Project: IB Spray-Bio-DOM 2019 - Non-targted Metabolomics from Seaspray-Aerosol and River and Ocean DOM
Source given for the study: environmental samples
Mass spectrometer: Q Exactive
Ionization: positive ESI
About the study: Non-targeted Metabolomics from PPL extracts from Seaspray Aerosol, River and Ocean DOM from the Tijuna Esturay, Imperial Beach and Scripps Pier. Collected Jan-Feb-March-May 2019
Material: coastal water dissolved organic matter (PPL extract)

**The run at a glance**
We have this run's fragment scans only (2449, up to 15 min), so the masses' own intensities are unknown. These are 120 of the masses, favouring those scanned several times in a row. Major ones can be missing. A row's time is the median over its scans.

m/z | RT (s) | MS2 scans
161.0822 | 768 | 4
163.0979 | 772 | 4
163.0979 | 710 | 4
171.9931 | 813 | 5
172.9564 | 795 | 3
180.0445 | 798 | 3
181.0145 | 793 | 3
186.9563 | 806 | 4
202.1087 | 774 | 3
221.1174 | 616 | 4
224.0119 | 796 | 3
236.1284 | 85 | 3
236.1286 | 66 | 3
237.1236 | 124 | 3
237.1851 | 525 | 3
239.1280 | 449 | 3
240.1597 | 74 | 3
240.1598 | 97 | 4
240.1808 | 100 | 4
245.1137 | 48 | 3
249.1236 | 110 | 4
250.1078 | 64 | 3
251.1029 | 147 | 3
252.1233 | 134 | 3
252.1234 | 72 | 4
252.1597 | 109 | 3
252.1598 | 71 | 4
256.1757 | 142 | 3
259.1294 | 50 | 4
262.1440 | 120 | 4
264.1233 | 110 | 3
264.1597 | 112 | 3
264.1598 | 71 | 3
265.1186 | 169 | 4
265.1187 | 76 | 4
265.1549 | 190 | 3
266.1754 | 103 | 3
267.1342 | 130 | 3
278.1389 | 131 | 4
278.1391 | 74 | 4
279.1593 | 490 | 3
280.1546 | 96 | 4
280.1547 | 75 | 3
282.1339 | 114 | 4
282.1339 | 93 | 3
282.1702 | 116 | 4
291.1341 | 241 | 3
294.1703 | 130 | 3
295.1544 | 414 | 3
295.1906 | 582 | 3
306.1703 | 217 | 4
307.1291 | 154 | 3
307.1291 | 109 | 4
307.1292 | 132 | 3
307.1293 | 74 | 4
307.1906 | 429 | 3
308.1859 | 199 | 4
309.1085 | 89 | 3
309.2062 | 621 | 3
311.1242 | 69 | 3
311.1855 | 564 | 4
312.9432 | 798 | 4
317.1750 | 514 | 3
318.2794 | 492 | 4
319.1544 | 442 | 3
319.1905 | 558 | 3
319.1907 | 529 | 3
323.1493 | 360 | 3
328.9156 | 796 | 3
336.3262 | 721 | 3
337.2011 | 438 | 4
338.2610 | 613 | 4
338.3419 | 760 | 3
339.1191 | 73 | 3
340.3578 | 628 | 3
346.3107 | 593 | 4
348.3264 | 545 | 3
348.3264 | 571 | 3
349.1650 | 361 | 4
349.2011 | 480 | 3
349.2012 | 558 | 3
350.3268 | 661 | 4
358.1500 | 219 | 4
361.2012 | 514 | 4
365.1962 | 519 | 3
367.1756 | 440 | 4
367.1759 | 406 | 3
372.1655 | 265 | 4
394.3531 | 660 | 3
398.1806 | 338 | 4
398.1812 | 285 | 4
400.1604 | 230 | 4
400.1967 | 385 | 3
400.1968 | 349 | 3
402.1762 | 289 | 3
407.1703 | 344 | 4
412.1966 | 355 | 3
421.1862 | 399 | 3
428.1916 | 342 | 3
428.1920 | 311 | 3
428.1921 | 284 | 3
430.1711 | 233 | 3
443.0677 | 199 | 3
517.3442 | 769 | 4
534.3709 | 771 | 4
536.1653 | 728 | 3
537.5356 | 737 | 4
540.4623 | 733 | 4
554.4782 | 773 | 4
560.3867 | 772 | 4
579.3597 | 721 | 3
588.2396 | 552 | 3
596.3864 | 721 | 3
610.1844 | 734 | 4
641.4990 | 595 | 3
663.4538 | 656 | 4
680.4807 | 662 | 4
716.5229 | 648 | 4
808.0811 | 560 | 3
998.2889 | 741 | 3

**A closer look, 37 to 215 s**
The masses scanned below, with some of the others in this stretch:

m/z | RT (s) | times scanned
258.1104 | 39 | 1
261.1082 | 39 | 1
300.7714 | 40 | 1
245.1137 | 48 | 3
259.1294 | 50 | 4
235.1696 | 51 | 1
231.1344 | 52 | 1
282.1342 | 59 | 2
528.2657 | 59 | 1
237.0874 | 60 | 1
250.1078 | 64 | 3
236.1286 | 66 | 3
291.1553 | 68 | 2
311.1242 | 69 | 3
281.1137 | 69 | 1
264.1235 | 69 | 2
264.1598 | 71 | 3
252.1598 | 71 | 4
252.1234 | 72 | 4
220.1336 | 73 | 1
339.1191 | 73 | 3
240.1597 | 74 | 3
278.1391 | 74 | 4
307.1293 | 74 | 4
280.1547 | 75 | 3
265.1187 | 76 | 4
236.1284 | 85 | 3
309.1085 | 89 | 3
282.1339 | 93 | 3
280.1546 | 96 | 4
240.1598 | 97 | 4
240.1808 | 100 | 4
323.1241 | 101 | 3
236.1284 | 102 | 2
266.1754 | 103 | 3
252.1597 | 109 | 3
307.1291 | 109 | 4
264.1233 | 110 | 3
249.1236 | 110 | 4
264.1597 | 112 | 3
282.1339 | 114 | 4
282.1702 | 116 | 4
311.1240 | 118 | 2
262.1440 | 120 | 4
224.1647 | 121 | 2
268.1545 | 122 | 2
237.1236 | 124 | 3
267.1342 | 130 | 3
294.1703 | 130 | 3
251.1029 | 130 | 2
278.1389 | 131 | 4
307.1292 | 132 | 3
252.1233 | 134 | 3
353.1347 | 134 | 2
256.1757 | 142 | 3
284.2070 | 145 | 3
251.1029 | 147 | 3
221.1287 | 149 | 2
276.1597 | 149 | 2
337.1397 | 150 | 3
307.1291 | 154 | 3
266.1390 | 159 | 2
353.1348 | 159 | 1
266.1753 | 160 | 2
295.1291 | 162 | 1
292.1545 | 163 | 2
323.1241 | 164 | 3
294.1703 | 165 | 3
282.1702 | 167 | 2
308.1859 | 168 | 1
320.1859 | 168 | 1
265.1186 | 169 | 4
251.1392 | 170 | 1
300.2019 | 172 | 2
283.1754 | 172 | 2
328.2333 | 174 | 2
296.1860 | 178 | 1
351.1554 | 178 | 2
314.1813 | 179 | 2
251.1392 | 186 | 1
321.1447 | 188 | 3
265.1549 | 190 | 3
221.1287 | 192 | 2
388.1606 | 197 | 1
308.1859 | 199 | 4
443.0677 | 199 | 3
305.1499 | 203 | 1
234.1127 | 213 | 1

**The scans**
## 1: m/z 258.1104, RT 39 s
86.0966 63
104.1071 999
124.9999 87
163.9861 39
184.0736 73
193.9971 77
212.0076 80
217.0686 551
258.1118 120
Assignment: The ion is C8H21NO6P+. (p = 1.00).
Peak formulas, by exact mass: 86.0966 C5H12N+ | 104.1071 C5H14NO+ | 124.9999 C2H6O4P+ | 184.0736 C5H15NO4P+ | 258.1118 precursor

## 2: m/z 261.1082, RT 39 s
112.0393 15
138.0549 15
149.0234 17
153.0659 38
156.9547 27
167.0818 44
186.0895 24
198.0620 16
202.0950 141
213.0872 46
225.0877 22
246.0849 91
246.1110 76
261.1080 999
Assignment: Ion C10H17N2O6+, likely [M+H]+ of C10H16N2O6; structure open. (p = 0.96).
Peak formulas, by exact mass: 112.0393 C5H6NO2+ | 138.0549 C7H8NO2+ | 149.0234 C8H5O3+ | 153.0659 C7H9N2O2+ | 167.0818 C8H11N2O2+ | 213.0872 C9H13N2O4+ | 225.0877 C10H13N2O4+ | 246.0849 C9H14N2O6+• | 261.1080 precursor

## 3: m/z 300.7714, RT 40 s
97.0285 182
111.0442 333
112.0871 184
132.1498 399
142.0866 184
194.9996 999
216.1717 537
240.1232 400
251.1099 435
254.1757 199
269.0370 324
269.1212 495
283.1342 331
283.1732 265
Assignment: Likely inorganic or metal-containing ion. This scan alone may not settle the call. (p = 0.76)

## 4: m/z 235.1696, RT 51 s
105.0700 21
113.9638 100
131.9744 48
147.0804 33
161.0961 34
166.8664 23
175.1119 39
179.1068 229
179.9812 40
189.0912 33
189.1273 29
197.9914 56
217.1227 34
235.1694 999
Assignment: Tentative composition C15H23O2+. (p = 0.88).
Structure candidates for C15H22O2 [M+H]+, most likely first: Petasol, C=C(C)C1CC2(C)C(=CC1=O)CCC(O)C2C (0.13) | Acremeremophilane G, C=C(C)C1CC2(C)C(=CC1=O)CC(O)CC2C (0.06) | Hydroxyisopatchoulenone, C=C(C)C1CCC(C)C2CC(=O)C(C)=C2C1O (0.04) | other (0.77)
Peak formulas, by exact mass: 105.0700 C8H9+ | 147.0804 C10H11O+ | 161.0961 C11H13O+ | 175.1119 C12H15O+ | 179.1068 C11H15O2+ | 189.1273 C13H17O+ | 235.1694 precursor

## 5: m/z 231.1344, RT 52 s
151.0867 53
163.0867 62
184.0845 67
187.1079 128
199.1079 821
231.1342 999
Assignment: Ion C10H19N2O4+, likely [M+H]+ of C10H18N2O4; structure open. (p = 0.95).
Structure candidates for C10H18N2O4 [M+H]+, most likely first: COC1=C(NCCO)CC(O)(CO)CC1=N (in silico) (0.21) | other (0.79)
Peak formulas, by exact mass: 151.0867 C8H11N2O+ | 163.0867 C9H11N2O+ | 187.1079 C8H15N2O3+ | 199.1079 C9H15N2O3+ | 231.1342 precursor

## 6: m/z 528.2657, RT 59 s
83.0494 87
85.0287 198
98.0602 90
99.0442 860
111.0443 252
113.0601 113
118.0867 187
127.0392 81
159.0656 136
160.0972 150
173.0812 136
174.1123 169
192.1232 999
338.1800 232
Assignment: Ion C22H42NO13+, likely [M+H]+ of C22H41NO13; structure open. (p = 0.94). Class: Organooxygen compounds.
Peak formulas, by exact mass: 83.0494 C5H7O+ | 85.0287 C4H5O2+ | 98.0602 C5H8NO+ | 99.0442 C5H7O2+ | 111.0443 C6H7O2+ | 113.0601 C6H9O2+ | 118.0867 C5H12NO2+ | 127.0392 C6H7O3+ | 159.0656 C7H11O4+ | 160.0972 C7H14NO3+ | 173.0812 C8H13O4+ | 174.1123 C8H16NO3+ | 192.1232 C8H18NO4+

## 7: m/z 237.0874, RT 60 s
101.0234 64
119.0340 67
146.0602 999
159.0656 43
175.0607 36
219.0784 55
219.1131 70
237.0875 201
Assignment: The ion is C11H13N2O4+. (p = 0.99).
Structure candidates for C11H12N2O4 [M+H]+, most likely first: 3-(3-hydroxy-2-oxo-2,3-dihydro-1H-indol-3-yl)-alanine, NC(CC1(O)C(=O)Nc2ccccc21)C(=O)O (0.34) | O=C(O)C(Cc1c[nH]c2ccc(O)cc12)NO (0.06) | Formylkynurenine, NC(CC(=O)c1ccccc1NC=O)C(=O)O (0.04) | other (0.56)
Peak formulas, by exact mass: 101.0234 C4H5O3+ | 119.0340 C4H7O4+ | 146.0602 C9H8NO+ | 159.0656 C7H11O4+ | 237.0875 precursor

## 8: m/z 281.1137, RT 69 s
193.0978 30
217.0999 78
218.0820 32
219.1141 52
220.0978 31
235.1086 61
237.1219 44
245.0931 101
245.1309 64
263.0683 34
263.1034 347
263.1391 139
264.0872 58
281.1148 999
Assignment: The ion is C13H17N2O5+. (p = 1.00).
Peak formulas, by exact mass: 193.0978 C10H13N2O2+ | 218.0820 C12H12NO3+ | 220.0978 C12H14NO3+ | 235.1086 C12H15N2O3+ | 245.0931 C13H13N2O3+ | 263.1034 C13H15N2O4+ | 264.0872 C13H14NO5+ | 281.1148 precursor

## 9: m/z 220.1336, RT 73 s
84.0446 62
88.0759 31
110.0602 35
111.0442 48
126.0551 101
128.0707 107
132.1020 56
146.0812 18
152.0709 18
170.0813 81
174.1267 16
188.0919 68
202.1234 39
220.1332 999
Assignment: The ion is C13H18NO2+. (p = 1.00).
Peak formulas, by exact mass: 84.0446 C4H6NO+ | 88.0759 C4H10NO+ | 110.0602 C6H8NO+ | 111.0442 C6H7O2+ | 126.0551 C6H8NO2+ | 128.0707 C6H10NO2+ | 132.1020 C6H14NO2+ | 152.0709 C8H10NO2+ | 202.1234 C13H16NO+ | 220.1332 precursor

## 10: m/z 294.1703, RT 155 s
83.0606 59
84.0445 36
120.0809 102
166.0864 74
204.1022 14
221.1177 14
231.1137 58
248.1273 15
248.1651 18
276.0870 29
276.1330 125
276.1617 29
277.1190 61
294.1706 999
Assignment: Tentative composition C16H24NO4+.

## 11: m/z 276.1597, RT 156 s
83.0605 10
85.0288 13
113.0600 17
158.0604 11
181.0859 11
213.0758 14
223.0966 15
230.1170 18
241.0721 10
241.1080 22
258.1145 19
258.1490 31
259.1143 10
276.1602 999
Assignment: The ion is C16H22NO3+. (p = 0.99).
Peak formulas, by exact mass: 85.0288 C4H5O2+ | 113.0600 C6H9O2+ | 158.0604 C10H8NO+ | 181.0859 C10H13O3+ | 230.1170 C14H16NO2+ | 258.1490 C16H20NO2+ | 276.1602 precursor

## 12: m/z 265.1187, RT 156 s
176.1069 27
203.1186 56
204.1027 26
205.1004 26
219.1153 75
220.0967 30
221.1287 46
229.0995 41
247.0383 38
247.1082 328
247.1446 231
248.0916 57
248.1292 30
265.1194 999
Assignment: Tentative composition C13H17N2O4+. (p = 0.75).
Peak formulas, by exact mass: 176.1069 C11H14NO+ | 203.1186 C12H15N2O+ | 204.1027 C12H14NO2+ | 220.0967 C12H14NO3+ | 221.1287 C12H17N2O2+ | 247.1082 C13H15N2O3+ | 248.0916 C13H14NO4+ | 265.1194 precursor

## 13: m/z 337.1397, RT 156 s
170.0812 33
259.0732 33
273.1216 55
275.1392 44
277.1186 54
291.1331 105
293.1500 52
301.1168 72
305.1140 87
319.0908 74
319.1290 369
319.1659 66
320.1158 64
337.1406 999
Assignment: Ion C16H21N2O6+, likely [M+H]+ of C16H20N2O6; structure open. (p = 0.76).
Peak formulas, by exact mass: 170.0812 C8H12NO3+ | 273.1216 C12H19NO6+• | 275.1392 C15H19N2O3+ | 277.1186 C14H17N2O4+ | 293.1500 C15H21N2O4+ | 305.1140 C15H17N2O5+ | 319.1290 C16H19N2O5+ | 337.1406 precursor

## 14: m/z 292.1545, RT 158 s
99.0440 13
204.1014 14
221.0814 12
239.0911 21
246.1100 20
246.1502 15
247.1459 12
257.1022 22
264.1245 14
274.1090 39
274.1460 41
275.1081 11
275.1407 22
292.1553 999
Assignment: Tentative composition C16H22NO4+.

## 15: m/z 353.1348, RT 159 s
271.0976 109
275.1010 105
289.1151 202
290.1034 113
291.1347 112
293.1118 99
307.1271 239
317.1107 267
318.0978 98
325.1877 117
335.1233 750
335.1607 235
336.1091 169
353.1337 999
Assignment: Tentative composition C16H21N2O7+. (p = 0.60).
Peak formulas, by exact mass: 275.1010 C11H17NO7+• | 289.1151 C12H19NO7+• | 290.1034 C15H16NO5+ | 291.1347 C15H19N2O4+ | 318.0978 C16H16NO6+ | 335.1233 C16H19N2O6+ | 336.1091 C16H18NO7+ | 353.1337 precursor

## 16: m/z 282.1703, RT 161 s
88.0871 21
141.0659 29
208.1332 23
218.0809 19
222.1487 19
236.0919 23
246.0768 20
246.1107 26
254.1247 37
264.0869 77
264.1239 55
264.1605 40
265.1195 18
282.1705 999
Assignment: The ion is C15H24NO4+. This scan alone may not settle the call.

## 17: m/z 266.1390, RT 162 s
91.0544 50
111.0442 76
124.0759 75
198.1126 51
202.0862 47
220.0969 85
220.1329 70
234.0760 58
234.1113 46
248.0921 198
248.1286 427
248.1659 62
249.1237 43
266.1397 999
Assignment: Probably not a sample metabolite as such: calcium adduct ion, CaC11H25NO2Na+. (p = 0.70)

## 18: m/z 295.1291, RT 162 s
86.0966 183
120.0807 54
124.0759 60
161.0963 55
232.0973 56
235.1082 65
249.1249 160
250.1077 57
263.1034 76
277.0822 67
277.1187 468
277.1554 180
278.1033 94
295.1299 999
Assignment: Ion C14H19N2O5+, likely [M+H]+ of C14H18N2O5; structure open. (p = 0.79).
Peak formulas, by exact mass: 86.0966 C5H12N+ | 120.0807 C8H10N+ | 124.0759 C7H10NO+ | 161.0963 C11H13O+ | 232.0973 C13H14NO3+ | 235.1082 C12H15N2O3+ | 250.1077 C13H16NO4+ | 263.1034 C13H15N2O4+ | 277.1187 C14H17N2O4+ | 278.1033 C14H16NO5+ | 295.1299 precursor

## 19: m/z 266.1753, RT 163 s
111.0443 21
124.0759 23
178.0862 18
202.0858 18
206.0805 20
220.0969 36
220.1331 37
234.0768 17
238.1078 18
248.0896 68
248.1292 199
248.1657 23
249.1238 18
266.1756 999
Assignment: Tentative composition C15H24NO3+.

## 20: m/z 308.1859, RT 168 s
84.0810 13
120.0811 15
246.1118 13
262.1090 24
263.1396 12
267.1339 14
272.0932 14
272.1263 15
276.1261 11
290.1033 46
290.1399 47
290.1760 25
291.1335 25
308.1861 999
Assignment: Tentative composition C17H26NO4+. The call may need more than this one scan.

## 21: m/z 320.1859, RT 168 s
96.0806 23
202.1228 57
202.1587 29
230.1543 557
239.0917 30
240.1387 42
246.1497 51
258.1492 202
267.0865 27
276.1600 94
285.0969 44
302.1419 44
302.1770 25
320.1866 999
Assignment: The ion is C18H26NO4+. (p = 0.99).
Peak formulas, by exact mass: 96.0806 C6H10N+ | 202.1228 C13H16NO+ | 202.1587 C14H20N+ | 230.1543 C15H20NO+ | 240.1387 C16H18NO+ | 246.1497 C15H20NO2+ | 258.1492 C16H20NO2+ | 276.1600 C16H22NO3+ | 320.1866 precursor

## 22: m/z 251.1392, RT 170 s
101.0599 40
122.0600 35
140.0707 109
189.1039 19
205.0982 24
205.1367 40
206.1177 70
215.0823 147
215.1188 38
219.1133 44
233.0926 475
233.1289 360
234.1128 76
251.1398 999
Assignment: Ion C13H19N2O3+, likely [M+H]+ of C13H18N2O3; structure open.

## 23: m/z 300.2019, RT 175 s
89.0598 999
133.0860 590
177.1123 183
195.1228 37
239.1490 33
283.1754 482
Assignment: [M+NH4]+ of C12H26O7, probably Hexaethylene glycol, OCCOCCOCCOCCOCCOCCO. (p = 0.77).
Structure candidates for C12H26O7 [M+NH4]+, most likely first: Hexaethylene glycol, OCCOCCOCCOCCOCCOCCO (0.77) | other (0.23)
Peak formulas, by exact mass: 89.0598 C4H9O2+ (piece *CCOCCO) | 133.0860 C6H13O3+ (piece *CCOCCOCCO) | 283.1754 C12H27O7+

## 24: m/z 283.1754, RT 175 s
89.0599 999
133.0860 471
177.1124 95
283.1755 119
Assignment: Elutes with scan 23, and together they fit one molecule, C12H26O7, as [M+NH4]+ there and [M+H]+ here. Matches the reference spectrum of Hexaethylene glycol. Formula C12H26O7, ion [M+H]+, structure OCCOCCOCCOCCOCCOCCO.
Peak formulas, by exact mass: 89.0599 C4H9O2+ (piece *CCOCCO) | 133.0860 C6H13O3+ (piece *CCOCCOCCO) | 177.1124 C8H17O4+ (piece *CCOCCOCCOCCO) | 283.1755 precursor

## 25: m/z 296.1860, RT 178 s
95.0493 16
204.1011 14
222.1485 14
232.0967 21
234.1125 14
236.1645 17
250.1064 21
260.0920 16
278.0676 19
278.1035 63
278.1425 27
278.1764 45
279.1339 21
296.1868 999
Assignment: Tentative composition C16H26NO4+.

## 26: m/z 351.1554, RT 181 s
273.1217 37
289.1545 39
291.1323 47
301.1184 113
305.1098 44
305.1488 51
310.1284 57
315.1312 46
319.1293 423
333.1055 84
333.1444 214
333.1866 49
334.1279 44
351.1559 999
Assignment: Tentative composition C17H23N2O6+. (p = 0.85).
Peak formulas, by exact mass: 289.1545 C16H21N2O3+ | 301.1184 C16H17N2O4+ | 310.1284 C15H20NO6+ | 319.1293 C16H19N2O5+ | 333.1444 C17H21N2O5+ | 334.1279 C17H20NO6+ | 351.1559 precursor

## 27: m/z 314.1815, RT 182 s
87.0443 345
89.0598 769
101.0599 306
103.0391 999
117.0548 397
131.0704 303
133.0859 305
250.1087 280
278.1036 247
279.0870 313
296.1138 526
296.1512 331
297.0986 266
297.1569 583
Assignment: Tentative composition C12H28NO8+.

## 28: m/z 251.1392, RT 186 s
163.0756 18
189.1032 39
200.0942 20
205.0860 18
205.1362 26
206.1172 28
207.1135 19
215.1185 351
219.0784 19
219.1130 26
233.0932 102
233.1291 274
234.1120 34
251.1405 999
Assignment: The ion is C13H19N2O3+. (p = 0.99).
Peak formulas, by exact mass: 163.0756 C10H11O2+ | 189.1032 C11H13N2O+ | 205.0860 C12H13O3+ | 206.1172 C12H16NO2+ | 207.1135 C11H15N2O2+ | 215.1185 C13H15N2O+ | 219.1130 C12H15N2O2+ | 233.1291 C13H17N2O2+ | 234.1120 C13H16NO3+ | 251.1405 precursor

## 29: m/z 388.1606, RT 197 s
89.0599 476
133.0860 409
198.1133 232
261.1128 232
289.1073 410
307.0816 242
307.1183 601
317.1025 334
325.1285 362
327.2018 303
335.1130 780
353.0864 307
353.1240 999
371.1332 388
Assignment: The ion is C17H26NO9+. (p = 1.00).
Peak formulas, by exact mass: 89.0599 C4H9O2+ | 133.0860 C6H13O3+ | 198.1133 C10H16NO3+ | 261.1128 C15H17O4+ | 289.1073 C16H17O5+ | 307.0816 C15H15O7+ | 307.1183 C16H19O6+ | 317.1025 C17H17O6+ | 325.1285 C16H21O7+ | 335.1130 C17H19O7+ | 353.1240 C17H21O8+ | 371.1332 C17H23O9+

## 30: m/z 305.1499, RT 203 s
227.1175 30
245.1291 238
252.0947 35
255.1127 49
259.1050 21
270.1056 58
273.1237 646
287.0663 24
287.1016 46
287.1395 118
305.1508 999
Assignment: The ion is C16H21N2O4+. (p = 1.00).
Peak formulas, by exact mass: 227.1175 C14H15N2O+ | 245.1291 C14H17N2O2+ | 255.1127 C15H15N2O2+ | 273.1237 C15H17N2O3+ | 287.1395 C16H19N2O3+ | 305.1508 precursor

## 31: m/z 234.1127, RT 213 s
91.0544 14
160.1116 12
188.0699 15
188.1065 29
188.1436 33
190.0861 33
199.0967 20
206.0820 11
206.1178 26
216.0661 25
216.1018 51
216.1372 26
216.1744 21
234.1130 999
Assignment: The ion is C13H16NO3+. (p = 0.99).
Peak formulas, by exact mass: 91.0544 C7H7+ | 160.1116 C11H14N+ | 188.0699 C11H10NO2+ | 188.1065 C12H14NO+ | 190.0861 C11H12NO2+ | 206.0820 C11H12NO3+ | 206.1178 C12H16NO2+ | 216.1018 C13H14NO2+ | 234.1130 precursor

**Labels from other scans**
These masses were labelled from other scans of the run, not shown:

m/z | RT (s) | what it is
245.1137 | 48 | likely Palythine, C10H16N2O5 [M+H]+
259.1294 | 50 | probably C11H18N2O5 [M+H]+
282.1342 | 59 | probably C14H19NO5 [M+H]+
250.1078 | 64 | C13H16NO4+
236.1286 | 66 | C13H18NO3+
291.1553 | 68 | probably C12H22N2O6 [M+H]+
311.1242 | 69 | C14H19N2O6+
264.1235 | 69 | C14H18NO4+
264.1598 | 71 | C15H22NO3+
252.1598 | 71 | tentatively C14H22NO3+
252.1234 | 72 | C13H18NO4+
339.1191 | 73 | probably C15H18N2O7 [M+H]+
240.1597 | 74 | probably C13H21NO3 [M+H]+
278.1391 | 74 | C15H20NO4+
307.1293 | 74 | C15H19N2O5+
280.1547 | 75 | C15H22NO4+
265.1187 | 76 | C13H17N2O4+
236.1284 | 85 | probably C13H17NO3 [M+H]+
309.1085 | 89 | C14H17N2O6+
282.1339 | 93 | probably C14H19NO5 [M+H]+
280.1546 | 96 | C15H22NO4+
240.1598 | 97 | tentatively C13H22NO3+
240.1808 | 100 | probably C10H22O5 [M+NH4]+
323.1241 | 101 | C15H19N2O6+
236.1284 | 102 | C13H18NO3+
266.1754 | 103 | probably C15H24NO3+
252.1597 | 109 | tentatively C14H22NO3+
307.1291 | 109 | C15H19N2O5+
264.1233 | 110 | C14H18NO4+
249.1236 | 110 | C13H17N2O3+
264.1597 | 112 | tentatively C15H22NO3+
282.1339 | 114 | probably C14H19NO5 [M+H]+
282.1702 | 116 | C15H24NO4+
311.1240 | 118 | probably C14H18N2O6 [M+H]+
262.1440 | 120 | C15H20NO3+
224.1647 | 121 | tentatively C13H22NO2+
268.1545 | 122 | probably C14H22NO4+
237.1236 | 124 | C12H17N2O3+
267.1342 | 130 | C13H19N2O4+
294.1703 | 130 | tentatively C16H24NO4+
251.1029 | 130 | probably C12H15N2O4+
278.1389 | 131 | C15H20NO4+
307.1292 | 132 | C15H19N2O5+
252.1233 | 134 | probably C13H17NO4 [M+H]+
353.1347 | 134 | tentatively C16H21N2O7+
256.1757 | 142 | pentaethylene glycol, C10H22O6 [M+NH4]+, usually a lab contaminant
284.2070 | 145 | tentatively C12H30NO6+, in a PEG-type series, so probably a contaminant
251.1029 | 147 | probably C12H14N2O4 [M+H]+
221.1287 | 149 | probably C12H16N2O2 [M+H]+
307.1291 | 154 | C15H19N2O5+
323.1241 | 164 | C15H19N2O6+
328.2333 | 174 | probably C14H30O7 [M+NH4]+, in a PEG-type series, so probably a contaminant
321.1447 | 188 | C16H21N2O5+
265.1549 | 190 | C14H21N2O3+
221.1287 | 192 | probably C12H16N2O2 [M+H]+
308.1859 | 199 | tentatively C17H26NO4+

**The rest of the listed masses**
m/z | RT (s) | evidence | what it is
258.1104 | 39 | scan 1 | C8H21NO6P+
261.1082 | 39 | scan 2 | probably C10H16N2O6 [M+H]+
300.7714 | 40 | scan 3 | probably an inorganic or metal-containing ion
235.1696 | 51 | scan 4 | tentatively C15H23O2+
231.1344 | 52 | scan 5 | probably C10H18N2O4 [M+H]+
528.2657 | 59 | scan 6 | probably C22H41NO13 [M+H]+
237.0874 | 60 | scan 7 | C11H13N2O4+
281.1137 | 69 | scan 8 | C13H17N2O5+
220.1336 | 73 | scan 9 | C13H18NO2+
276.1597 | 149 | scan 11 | C16H22NO3+
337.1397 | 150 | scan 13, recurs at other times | probably C16H20N2O6 [M+H]+ (perhaps background, or a peak's tail)
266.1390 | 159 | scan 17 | probably a calcium adduct ion
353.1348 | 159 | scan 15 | tentatively C16H21N2O7+
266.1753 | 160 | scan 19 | tentatively C15H24NO3+
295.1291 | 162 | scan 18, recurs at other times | probably C14H18N2O5 [M+H]+ (perhaps background, or a peak's tail)
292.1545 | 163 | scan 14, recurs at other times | tentatively C16H22NO4+ (perhaps background, or a peak's tail)
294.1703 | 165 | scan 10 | tentatively C16H24NO4+
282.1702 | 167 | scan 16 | probably C15H24NO4+
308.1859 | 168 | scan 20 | tentatively C17H26NO4+
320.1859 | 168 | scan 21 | C18H26NO4+
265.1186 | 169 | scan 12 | tentatively C13H17N2O4+
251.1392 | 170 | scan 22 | probably C13H18N2O3 [M+H]+
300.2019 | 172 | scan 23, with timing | probably [M+NH4]+ of the molecule that gives 283.1754 (putatively Hexaethylene glycol), usually a lab contaminant
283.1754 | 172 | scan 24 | putatively Hexaethylene glycol, C12H26O7 [M+H]+, usually a lab contaminant
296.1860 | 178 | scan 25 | tentatively C16H26NO4+
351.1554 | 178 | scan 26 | tentatively C17H23N2O6+
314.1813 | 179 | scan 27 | tentatively C12H28NO8+
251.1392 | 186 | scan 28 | C13H19N2O3+
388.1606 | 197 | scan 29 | C17H26NO9+
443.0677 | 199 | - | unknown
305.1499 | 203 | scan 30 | C16H21N2O4+
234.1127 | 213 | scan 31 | C13H16NO3+

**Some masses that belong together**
- At 172 s, 2 masses probably come from one molecule, putatively Hexaethylene glycol (C12H26O7), usually a lab contaminant: 283.1754 [M+H]+ and 300.2019 [M+NH4]+.